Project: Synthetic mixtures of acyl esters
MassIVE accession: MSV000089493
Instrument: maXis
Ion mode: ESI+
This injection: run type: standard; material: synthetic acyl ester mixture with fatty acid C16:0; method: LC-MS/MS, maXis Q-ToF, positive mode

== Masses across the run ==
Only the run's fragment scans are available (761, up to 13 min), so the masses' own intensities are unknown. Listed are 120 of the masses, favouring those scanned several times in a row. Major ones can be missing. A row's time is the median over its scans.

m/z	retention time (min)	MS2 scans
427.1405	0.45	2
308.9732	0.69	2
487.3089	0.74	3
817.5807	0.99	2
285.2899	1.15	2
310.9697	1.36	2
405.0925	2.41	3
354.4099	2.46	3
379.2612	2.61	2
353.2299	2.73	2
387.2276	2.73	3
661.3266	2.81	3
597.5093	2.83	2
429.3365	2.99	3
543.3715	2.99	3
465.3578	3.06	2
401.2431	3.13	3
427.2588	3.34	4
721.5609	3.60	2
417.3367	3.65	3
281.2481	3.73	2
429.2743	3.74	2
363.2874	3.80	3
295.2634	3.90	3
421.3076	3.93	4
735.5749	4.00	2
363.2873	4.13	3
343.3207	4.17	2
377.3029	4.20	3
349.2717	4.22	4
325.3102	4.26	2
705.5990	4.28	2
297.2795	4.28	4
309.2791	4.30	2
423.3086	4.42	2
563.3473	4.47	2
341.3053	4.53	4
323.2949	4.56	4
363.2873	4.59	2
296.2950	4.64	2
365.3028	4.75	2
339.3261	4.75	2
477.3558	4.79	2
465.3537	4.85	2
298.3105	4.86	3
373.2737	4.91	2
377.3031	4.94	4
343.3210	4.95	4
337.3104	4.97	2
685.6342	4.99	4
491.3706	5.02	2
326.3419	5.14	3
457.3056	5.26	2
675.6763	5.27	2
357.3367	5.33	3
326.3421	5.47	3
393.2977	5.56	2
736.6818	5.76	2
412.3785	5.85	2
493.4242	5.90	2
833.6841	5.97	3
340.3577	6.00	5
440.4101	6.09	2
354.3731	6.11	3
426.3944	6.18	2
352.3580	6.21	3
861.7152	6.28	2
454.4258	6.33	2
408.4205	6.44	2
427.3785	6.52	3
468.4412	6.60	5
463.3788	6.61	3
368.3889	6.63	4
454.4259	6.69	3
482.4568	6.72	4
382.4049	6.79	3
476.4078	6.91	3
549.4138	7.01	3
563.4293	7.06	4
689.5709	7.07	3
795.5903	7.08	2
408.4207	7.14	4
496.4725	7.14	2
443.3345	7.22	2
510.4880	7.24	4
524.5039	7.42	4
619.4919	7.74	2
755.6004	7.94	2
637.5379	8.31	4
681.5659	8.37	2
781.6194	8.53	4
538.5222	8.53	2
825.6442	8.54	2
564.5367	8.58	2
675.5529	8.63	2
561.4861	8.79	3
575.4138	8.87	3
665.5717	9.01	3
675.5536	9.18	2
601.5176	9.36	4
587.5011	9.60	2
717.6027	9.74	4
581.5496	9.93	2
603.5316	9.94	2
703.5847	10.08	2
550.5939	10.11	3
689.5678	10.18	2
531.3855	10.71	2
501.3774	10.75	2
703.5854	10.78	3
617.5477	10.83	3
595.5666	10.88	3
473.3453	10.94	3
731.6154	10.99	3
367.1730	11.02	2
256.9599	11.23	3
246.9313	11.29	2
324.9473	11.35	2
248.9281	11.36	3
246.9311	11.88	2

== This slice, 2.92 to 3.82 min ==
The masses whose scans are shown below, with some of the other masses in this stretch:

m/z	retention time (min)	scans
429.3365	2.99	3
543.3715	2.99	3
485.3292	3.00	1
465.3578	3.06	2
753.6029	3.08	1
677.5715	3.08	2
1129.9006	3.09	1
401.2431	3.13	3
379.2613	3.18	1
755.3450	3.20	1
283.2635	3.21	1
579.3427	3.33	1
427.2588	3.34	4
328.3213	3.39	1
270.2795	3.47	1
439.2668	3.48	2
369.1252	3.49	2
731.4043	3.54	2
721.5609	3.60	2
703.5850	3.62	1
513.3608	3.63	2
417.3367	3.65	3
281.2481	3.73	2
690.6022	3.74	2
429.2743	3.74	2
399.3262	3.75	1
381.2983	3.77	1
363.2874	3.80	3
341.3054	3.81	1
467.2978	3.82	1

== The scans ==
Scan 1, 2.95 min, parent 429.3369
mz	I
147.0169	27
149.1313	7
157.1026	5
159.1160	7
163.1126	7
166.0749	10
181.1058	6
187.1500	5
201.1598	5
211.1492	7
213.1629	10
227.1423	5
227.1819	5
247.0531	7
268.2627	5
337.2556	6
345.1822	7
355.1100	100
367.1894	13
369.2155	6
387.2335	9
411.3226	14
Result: Best ion formula, uncertain: C28H45O3+. Some main peaks are unassigned, so the spectrum may be mixed.

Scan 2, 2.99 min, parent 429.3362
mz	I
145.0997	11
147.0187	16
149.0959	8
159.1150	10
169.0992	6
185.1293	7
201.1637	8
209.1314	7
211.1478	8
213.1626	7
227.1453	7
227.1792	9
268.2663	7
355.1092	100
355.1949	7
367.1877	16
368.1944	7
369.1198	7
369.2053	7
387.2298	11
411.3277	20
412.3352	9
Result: Best ion formula, uncertain: C28H45O3+. Some main peaks are unassigned, so the spectrum may be mixed.

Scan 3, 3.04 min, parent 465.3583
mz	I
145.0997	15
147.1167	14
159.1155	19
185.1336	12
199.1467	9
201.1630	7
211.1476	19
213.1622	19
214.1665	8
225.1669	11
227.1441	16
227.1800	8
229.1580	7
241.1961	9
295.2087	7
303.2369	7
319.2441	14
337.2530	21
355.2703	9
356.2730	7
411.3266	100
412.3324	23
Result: Best ion formula, uncertain: C28H49O5+. Another ion of the same compound would help confirm this.

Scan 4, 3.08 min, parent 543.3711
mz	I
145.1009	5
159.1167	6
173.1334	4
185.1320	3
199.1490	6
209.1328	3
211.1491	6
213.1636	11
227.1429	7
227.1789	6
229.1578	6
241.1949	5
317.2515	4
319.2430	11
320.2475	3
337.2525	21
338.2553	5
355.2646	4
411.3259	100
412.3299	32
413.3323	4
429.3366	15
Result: Low-mass fragments fit 159.1167 C12H15+, 145.1009 C11H13+.

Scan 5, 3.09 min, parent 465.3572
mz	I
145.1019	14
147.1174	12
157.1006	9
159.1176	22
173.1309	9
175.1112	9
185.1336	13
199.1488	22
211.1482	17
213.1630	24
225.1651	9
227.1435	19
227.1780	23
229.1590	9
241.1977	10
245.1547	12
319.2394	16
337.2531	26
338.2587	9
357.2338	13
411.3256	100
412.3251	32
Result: Best ion formula, uncertain: C28H49O5+. Another ion of the same compound would help confirm this.
Peaks:
  145.1019 C11H13+
  147.1174 C11H15+
  157.1006 C12H13+
  159.1176 C12H15+
  175.1112 C12H15O+
  199.1488 C15H19+
  211.1482 C16H19+
  213.1630 C16H21+
  227.1435 C16H19O+
  229.1590 C16H21O+
  411.3256 C28H43O2+ loss of 3 H2O

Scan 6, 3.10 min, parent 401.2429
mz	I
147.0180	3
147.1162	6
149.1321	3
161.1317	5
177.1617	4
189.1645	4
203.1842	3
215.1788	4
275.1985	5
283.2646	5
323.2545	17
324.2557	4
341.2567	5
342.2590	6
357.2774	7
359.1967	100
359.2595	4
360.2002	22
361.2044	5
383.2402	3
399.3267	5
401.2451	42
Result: Low-mass fragments fit 161.1317 C12H17+, 147.1162 C11H15+.

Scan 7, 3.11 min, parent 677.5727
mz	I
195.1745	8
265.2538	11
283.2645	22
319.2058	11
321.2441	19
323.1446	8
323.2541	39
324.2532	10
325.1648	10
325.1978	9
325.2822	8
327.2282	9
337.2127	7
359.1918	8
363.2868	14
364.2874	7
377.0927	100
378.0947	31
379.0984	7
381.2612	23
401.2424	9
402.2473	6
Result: The ion is C42H77O6+. A better scan would help confirm this. Some main peaks are unassigned, so the spectrum may be mixed.

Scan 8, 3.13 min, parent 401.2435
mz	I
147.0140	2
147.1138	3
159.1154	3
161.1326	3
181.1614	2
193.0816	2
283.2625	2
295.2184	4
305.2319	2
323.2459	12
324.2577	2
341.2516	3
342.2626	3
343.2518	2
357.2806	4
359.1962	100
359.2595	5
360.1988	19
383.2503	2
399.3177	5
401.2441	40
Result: Neutral losses: C3H6 to 359.1962. Candidate ion formulas, none certain: C23H33N2O4+, score 0.12.

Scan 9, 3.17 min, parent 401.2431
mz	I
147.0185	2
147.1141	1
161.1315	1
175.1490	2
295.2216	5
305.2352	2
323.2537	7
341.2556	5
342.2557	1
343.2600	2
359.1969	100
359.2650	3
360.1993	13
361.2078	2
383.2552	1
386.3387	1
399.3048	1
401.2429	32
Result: Candidate ion formulas, none certain: C23H33N2O4+, score 0.11.

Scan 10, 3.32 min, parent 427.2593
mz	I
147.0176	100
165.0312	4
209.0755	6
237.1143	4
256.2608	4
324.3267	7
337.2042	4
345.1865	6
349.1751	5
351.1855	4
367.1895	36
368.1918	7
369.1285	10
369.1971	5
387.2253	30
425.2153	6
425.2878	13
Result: Best ion formula, uncertain: C25H35N2O4+. A better scan would help confirm this.

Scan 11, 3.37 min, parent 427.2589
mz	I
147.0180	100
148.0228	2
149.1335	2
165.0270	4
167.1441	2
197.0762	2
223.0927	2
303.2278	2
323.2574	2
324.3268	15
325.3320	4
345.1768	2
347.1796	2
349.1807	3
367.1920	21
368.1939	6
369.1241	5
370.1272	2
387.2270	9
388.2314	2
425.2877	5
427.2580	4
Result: Best ion formula, uncertain: C25H35N2O4+. A better scan would help confirm this.
Peaks:
  387.2270 C22H31N2O4+ loss of C3H4
  427.2580 C25H35N2O4+ (precursor)

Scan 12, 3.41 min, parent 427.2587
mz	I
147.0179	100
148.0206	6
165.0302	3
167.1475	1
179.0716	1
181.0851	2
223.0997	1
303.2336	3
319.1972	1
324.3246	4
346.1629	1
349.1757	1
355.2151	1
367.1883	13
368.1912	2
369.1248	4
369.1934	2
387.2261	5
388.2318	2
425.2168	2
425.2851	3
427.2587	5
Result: Best ion formula, uncertain: C25H35N2O4+. A better scan would help confirm this.
Peaks:
  387.2261 C22H31N2O4+ loss of C3H4
  427.2587 C25H35N2O4+ (precursor)

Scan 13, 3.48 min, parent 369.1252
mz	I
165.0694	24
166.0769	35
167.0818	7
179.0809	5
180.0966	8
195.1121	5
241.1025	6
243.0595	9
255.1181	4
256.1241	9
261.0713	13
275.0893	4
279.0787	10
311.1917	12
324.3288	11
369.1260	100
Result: The ion is C21H22O4P+. A better scan would help confirm this.

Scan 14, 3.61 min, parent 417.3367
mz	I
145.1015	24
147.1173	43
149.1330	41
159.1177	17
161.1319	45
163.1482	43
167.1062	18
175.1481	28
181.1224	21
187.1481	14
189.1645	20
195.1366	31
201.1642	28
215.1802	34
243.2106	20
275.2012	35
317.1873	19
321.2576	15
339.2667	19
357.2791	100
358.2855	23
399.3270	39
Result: The ion is C27H45O3+. Likely class: Steroids and steroid derivatives.
Chance of each structure for C27H46O4 [M+H-H2O]+:
  0.12 CC(C)OC(=O)CCC(C)C1CCC2C3CC(O)C4CC(O)CCC4(C)C3CCC12C (in silico)
  0.12 CC(C)OC(=O)CCC(C)C1CCC2C3C(O)CC4CC(O)CCC4(C)C3CCC12C
  0.06 CC(C)OC1CC2CC(O)CCC2(C)C2CCC3(C)C(C(C)CCC(=O)O)CCC3C12
  0.70 none of these
Peaks:
  145.1015 C11H13+
  147.1173 C11H15+
  149.1330 C11H17+
  161.1319 C12H17+
  163.1482 C12H19+
  167.1062 C10H15O2+
  175.1481 C13H19+
  181.1224 C11H17O2+
  187.1481 C14H19+
  189.1645 C14H21+
  201.1642 C15H21+
  215.1802 C16H23+
  243.2106 C18H27+
  275.2012 C18H27O2+
  321.2576 C24H33+
  339.2667 C24H35O+
  357.2791 C24H37O2+ loss of C3H8O
  358.2855 C24H38O2+•

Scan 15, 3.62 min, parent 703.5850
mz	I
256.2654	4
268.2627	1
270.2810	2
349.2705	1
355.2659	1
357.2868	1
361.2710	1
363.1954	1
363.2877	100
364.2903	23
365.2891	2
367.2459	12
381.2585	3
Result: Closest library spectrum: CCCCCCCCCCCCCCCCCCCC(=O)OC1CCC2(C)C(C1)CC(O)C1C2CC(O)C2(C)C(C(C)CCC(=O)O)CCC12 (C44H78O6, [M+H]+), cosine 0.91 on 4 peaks; too weak to name it.

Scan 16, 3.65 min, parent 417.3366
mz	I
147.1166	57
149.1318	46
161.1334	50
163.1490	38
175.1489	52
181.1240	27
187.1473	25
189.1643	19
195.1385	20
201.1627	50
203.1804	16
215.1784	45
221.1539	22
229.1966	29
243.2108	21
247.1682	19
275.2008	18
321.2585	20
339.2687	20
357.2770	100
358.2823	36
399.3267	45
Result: The ion is C27H45O3+. Likely class: Steroids and steroid derivatives.
Chance of each structure for C27H46O4 [M+H-H2O]+:
  0.12 CC(C)OC(=O)CCC(C)C1CCC2C3CC(O)C4CC(O)CCC4(C)C3CCC12C (in silico)
  0.12 CC(C)OC(=O)CCC(C)C1CCC2C3C(O)CC4CC(O)CCC4(C)C3CCC12C
  0.06 CC(C)OC1CC2CC(O)CCC2(C)C2CCC3(C)C(C(C)CCC(=O)O)CCC3C12
  0.70 none of these
Peaks:
  147.1166 C11H15+
  149.1318 C11H17+
  175.1489 C13H19+
  187.1473 C14H19+
  189.1643 C14H21+
  195.1385 C12H19O2+
  201.1627 C15H21+
  215.1784 C16H23+
  221.1539 C14H21O2+
  243.2108 C18H27+
  247.1682 C16H23O2+
  275.2008 C18H27O2+
  339.2687 C24H35O+
  399.3267 C27H43O2+ loss of H2O

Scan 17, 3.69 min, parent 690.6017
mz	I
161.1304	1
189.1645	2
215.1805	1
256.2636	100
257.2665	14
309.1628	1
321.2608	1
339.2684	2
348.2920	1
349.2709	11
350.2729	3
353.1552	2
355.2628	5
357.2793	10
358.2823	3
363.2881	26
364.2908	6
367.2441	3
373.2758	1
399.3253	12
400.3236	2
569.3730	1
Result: Best ion formula, uncertain: C43H80NO5+. A better scan would help confirm this.
Peaks:
  256.2636 C16H34NO+
  355.2628 C24H35O2+
  357.2793 C24H37O2+
  363.2881 C23H39O3+

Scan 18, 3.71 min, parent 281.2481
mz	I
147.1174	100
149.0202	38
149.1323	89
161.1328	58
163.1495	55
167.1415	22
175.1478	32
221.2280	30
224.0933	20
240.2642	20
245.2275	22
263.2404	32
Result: Neutral losses: 2 H2O to 245.2275. Low-mass fragments fit 149.1323 C11H17+.

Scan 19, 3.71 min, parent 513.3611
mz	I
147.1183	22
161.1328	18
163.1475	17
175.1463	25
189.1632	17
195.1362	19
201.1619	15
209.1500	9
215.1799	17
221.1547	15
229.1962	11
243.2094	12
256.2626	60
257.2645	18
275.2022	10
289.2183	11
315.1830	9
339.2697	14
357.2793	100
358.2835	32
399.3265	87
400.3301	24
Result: Low-mass fragments fit 163.1475 C12H19+, 161.1328 C12H17+.

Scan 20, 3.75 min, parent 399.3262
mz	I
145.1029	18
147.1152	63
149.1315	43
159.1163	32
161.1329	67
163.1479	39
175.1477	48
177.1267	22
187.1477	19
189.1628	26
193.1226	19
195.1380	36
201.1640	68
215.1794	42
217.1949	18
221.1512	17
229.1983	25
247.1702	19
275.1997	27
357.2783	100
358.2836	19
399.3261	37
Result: Best ion formula, uncertain: C27H43O2+. Likely class: Steroids and steroid derivatives.
Chance of each structure for C27H46O4 [M+H-2H2O]+:
  0.08 CC(C)OC(=O)CCC(C)C1CCC2C3C(O)CC4CC(O)CCC4(C)C3CCC12C
  0.06 CC(C)OC(=O)CCC(C)C1CCC2C3CC(O)C4CC(O)CCC4(C)C3CCC12C (in silico)
  0.05 CC(C)OC1CC2CC(O)CCC2(C)C2CCC3(C)C(C(C)CCC(=O)O)CCC3C12
  0.04 CC(C)OC1CCC2(C)C(C1)CC(O)C1C2CCC2(C)C(C(C)CCC(=O)O)CCC12
  0.77 none of these
Peaks:
  149.1315 C11H17+
  159.1163 C12H15+
  161.1329 C12H17+
  163.1479 C12H19+
  175.1477 C13H19+
  177.1267 C12H17O+
  187.1477 C14H19+
  189.1628 C14H21+
  193.1226 C12H17O2+
  195.1380 C12H19O2+
  201.1640 C15H21+
  215.1794 C16H23+
  217.1949 C16H25+
  275.1997 C18H27O2+
  357.2783 C24H37O2+ loss of C3H6
  399.3261 C27H43O2+ (precursor)

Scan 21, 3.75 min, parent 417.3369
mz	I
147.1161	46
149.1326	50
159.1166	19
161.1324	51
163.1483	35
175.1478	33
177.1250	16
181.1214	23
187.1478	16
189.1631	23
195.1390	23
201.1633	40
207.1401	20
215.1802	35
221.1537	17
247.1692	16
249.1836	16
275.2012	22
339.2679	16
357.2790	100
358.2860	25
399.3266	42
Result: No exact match. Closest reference: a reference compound, CC(CCC(=O)O)C1CCC2C3CCC4C(O)C(O)CCC4(C)C3CCC12C ([M+H-H2O]+ 375.2894), shifted by +42.0470 (+C3H6). Ion formula C27H45O3+. Treat the relationship as a lead only.
Peaks:
  147.1161 C11H15+
  149.1326 C11H17+
  159.1166 C12H15+
  161.1324 C12H17+
  163.1483 C12H19+
  175.1478 C13H19+
  181.1214 C11H17O2+
  187.1478 C14H19+
  189.1631 C14H21+
  201.1633 C15H21+
  221.1537 C14H21O2+
  247.1692 C16H23O2+
  249.1836 C16H25O2+
  275.2012 C18H27O2+
  339.2679 C24H35O+
  357.2790 C24H37O2+ loss of C3H8O
  358.2860 C24H38O2+•
  399.3266 C27H43O2+ loss of H2O

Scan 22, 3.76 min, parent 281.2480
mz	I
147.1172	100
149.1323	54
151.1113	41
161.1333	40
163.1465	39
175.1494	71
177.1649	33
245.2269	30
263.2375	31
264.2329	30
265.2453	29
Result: Ion C18H33O2+, likely [M+H]+ of C18H32O2; structure open.
Peaks:
  147.1172 C11H15+
  149.1323 C11H17+
  151.1113 C10H15O+
  245.2269 C18H29+ loss of 2 H2O
  263.2375 C18H31O+ loss of H2O

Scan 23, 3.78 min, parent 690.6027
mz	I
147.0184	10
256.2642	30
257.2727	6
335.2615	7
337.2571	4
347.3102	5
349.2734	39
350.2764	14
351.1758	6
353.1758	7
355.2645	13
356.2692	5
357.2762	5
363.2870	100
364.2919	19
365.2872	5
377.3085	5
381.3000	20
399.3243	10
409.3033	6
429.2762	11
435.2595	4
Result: Best ion formula, uncertain: C43H80NO5+.

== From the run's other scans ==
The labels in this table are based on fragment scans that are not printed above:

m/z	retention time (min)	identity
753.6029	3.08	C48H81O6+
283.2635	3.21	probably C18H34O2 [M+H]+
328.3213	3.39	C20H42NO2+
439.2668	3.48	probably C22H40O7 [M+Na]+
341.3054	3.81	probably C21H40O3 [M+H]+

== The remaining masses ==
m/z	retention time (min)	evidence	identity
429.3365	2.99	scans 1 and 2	tentatively C28H45O3+ (the spectrum may be mixed)
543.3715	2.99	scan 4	no label
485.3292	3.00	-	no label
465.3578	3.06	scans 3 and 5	tentatively C28H49O5+
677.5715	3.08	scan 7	probably C42H77O6+ (the spectrum may be mixed)
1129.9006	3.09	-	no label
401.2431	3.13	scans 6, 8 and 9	no label
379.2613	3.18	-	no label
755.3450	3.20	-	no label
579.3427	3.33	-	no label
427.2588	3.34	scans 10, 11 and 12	tentatively C25H35N2O4+
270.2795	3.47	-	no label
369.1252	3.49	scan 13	probably C21H22O4P+
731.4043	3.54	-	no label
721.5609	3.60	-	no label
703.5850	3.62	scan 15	no label
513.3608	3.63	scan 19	no label
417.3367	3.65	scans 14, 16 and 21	C27H45O3+
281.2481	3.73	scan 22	probably C18H32O2 [M+H]+
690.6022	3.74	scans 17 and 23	tentatively C43H80NO5+
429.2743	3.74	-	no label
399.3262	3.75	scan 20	tentatively C27H43O2+
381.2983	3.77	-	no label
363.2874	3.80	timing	probably [M+Na]+ of the molecule that gives 341.3054 (C21H40O3)
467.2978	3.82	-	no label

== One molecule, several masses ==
- At 3.81 min, 2 masses probably come from one molecule, C21H40O3: 341.3054 [M+H]+ and 363.2874 [M+Na]+.